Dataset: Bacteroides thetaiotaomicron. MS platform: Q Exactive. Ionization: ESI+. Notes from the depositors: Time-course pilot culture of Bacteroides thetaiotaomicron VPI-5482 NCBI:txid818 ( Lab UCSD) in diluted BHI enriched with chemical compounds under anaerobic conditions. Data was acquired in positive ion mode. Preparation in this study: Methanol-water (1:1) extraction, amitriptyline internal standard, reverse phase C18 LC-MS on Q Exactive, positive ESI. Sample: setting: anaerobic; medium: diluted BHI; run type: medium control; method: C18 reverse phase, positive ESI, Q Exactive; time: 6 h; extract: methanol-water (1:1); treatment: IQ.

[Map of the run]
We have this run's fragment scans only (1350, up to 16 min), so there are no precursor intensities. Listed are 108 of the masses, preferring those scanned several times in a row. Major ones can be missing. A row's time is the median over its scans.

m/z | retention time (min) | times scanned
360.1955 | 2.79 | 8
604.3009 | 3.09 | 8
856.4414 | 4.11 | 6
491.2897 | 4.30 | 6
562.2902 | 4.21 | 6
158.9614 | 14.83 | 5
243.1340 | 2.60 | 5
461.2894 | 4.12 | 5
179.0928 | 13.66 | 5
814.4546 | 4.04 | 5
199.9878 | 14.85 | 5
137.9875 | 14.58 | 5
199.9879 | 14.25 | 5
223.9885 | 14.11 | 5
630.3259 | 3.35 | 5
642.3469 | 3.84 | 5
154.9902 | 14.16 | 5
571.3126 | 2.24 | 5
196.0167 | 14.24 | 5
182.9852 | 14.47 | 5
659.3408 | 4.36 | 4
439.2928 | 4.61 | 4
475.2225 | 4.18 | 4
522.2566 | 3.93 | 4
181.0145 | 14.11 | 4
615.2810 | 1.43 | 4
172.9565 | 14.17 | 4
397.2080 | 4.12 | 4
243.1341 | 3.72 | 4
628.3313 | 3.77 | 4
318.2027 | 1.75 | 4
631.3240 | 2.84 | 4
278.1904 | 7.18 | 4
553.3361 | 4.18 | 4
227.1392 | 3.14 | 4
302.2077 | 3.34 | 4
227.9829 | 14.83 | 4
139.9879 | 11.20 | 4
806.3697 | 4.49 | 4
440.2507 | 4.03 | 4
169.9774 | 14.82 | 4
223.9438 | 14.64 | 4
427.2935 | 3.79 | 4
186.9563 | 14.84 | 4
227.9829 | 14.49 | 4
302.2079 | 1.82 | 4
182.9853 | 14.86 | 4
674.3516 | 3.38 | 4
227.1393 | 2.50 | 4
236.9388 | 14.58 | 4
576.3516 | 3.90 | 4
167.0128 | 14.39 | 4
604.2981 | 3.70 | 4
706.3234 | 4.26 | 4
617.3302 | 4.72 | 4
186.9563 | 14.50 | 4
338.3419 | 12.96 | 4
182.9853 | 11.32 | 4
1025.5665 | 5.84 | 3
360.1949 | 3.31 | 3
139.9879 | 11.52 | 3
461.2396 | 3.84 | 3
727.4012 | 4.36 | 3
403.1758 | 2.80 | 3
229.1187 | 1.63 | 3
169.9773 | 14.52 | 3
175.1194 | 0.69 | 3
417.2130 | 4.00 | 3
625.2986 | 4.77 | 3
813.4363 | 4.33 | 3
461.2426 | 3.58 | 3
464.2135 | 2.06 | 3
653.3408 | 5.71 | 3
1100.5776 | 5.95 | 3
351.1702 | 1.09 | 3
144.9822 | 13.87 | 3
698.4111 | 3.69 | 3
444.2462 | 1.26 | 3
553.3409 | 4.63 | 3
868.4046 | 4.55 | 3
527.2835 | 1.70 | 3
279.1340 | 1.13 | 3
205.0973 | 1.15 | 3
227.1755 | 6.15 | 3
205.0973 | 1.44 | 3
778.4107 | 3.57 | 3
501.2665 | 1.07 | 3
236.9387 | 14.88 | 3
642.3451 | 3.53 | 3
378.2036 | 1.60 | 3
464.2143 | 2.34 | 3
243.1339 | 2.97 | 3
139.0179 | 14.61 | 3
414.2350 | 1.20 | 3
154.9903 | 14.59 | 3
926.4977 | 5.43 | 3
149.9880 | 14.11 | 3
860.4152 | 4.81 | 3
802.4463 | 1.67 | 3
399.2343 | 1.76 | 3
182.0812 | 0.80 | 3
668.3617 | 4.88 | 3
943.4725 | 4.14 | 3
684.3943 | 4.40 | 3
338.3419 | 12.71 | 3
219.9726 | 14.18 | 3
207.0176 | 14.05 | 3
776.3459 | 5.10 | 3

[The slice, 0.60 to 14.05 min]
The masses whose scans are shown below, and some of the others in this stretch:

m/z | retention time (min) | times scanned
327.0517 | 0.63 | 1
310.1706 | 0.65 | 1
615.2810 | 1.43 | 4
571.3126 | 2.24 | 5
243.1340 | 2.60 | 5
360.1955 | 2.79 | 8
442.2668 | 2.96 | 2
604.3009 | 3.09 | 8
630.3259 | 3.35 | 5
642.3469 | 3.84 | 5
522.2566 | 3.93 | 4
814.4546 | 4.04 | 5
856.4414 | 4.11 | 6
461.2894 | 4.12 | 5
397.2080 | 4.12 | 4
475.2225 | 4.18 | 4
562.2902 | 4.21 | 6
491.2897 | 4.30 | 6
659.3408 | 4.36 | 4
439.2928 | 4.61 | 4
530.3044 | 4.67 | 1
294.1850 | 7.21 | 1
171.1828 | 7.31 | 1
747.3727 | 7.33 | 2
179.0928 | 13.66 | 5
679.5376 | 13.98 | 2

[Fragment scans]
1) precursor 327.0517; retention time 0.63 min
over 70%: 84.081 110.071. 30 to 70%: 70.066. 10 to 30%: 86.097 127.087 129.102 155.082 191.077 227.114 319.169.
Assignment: Small ions: 110.071 C5H8N3+, 86.097 C5H12N+, 84.081 C5H10N+, 70.066 C4H8N+. Possible markers: 110.071 (histidine immonium), 86.097 (leucine or isoleucine immonium), 84.081 (lysine or pipecolate immonium). Formula: undetermined. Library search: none.

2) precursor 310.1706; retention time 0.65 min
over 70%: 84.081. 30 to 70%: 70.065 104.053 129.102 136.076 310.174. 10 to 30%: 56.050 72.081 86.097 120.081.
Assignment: Small ions: 129.102 C6H13N2O+, 86.097 C5H12N+, 84.081 C5H10N+, 72.081 C4H10N+, 70.065 C4H8N+, 56.050 C3H6N+. Possible markers: 86.097 (leucine or isoleucine immonium), 84.081 (lysine or pipecolate immonium), 70.065 (proline immonium). Formula: undetermined. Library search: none.

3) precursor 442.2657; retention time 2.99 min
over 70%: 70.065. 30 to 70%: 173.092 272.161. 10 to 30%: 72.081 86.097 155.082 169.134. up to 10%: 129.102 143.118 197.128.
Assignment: Tentatively CCC(C)C(N)C(=O)N1CCCC1C(=O)NCC(=O)NC(C(=O)NCC(=O)O)C(C)C or a related isomer (C20H35N5O6, [M+H]+). Class: Polypeptides.
Assigned peaks: m/z 272.161 C12H22N3O4+ | m/z 197.128 C10H17N2O2+ | m/z 173.092 C7H13N2O3+ | m/z 169.134 C9H17N2O+ | m/z 155.082 C7H11N2O2+ | m/z 143.118 C7H15N2O+ | m/z 129.102 C6H13N2O+ | m/z 86.097 C5H12N+ | m/z 72.081 C4H10N+ | m/z 70.065 C4H8N+

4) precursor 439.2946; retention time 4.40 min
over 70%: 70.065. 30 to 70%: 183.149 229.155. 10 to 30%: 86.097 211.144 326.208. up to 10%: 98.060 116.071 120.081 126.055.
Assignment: Small ions: 126.055 C6H8NO2+, 98.060 C5H8NO+, 86.097 C5H12N+, 70.065 C4H8N+. Possible markers: 86.097 (leucine or isoleucine immonium), 70.065 (proline immonium). Formula candidates: C27H39N2O3+, score 0.08. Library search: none.

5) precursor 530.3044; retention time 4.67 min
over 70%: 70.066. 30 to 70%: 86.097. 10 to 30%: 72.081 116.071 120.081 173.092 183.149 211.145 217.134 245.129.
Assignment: Small ions: 173.092 C7H13N2O3+, 120.081 C8H10N+, 116.071 C5H10NO2+, 86.097 C5H12N+, 72.081 C4H10N+, 70.066 C4H8N+. Possible markers: 86.097 (leucine or isoleucine immonium), 70.066 (proline immonium). Formula: undetermined. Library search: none.

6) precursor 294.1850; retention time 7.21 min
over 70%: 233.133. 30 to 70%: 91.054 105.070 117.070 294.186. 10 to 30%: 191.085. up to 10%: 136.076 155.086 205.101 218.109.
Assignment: Composition C20H24NO+; not identified further. Class: Dibenzocycloheptenes.
Assigned peaks: m/z 294.186 C20H24NO+ (precursor) | m/z 233.133 C18H17+ loss of C2H7NO | m/z 205.101 C16H13+ loss of C4H11NO | m/z 191.085 C15H11+ | m/z 155.086 C12H11+ | m/z 136.076 C8H10NO+ | m/z 117.070 C9H9+ | m/z 105.070 C8H9+ | m/z 91.054 C7H7+

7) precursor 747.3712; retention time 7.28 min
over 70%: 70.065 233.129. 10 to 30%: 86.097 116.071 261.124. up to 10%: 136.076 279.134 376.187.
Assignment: Composition C39H51N6O9+; not identified further. Class: Polypeptides.
Assigned peaks: m/z 376.187 C19H26N3O5+ | m/z 261.124 C14H17N2O3+ | m/z 233.129 C13H17N2O2+ | m/z 136.076 C8H10NO+ | m/z 116.071 C5H10NO2+ | m/z 86.097 C5H12N+ | m/z 70.065 C4H8N+

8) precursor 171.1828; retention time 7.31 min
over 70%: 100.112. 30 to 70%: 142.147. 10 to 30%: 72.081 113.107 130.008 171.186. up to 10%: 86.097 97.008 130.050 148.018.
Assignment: C10H23N2+; most likely C10H22N2 as [M+H]+. No structure assigned.
Assigned peaks: m/z 171.186 C10H23N2+ (precursor) | m/z 113.107 C6H13N2+ loss of C4H10 | m/z 100.112 C6H14N+ loss of C4H9N | m/z 86.097 C5H12N+ loss of C5H11N | m/z 72.081 C4H10N+ loss of C6H13N

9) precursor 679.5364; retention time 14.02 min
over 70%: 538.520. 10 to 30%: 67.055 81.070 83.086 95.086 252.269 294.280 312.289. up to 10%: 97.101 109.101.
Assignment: Tentatively the lipid PE-Cer 34:0;O3 (C36H75N2O7P, [M+H]+).
Assigned peaks: m/z 538.520 C34H68NO3+ | m/z 312.289 C19H38NO2+ | m/z 294.280 C19H36NO+ | m/z 252.269 C17H34N+ | m/z 109.101 C8H13+ | m/z 97.101 C7H13+ | m/z 95.086 C7H11+ | m/z 83.086 C6H11+ | m/z 81.070 C6H9+ | m/z 67.055 C5H7+

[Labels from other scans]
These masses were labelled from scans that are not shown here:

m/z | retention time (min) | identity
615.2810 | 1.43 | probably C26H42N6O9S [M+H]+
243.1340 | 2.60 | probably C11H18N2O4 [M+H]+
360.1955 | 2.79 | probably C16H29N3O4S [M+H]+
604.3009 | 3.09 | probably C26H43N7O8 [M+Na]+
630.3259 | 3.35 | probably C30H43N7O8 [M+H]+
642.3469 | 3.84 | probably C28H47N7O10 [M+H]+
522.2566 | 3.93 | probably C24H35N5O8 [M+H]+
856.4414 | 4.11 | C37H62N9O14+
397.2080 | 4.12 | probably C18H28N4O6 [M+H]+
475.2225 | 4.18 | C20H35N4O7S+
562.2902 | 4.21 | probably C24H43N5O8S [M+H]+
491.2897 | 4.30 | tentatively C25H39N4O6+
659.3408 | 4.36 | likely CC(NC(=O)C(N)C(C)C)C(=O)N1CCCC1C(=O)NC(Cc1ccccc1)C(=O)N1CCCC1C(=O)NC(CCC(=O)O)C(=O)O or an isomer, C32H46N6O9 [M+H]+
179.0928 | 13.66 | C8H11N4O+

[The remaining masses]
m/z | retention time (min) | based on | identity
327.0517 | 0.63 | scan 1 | no label
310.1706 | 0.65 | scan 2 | no label
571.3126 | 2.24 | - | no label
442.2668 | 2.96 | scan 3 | tentatively CCC(C)C(N)C(=O)N1CCCC1C(=O)NCC(=O)NC(C(=O)NCC(=O)O)C(C)C or an isomer, C20H35N5O6 [M+H]+
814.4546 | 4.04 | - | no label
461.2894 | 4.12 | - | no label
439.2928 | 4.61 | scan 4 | no label
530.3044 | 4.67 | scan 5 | no label
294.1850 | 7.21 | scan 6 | C20H24NO+
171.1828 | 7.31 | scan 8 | probably C10H22N2 [M+H]+
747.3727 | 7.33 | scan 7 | C39H51N6O9+
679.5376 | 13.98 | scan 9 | tentatively PE-Cer 34:0;O3, C36H75N2O7P [M+H]+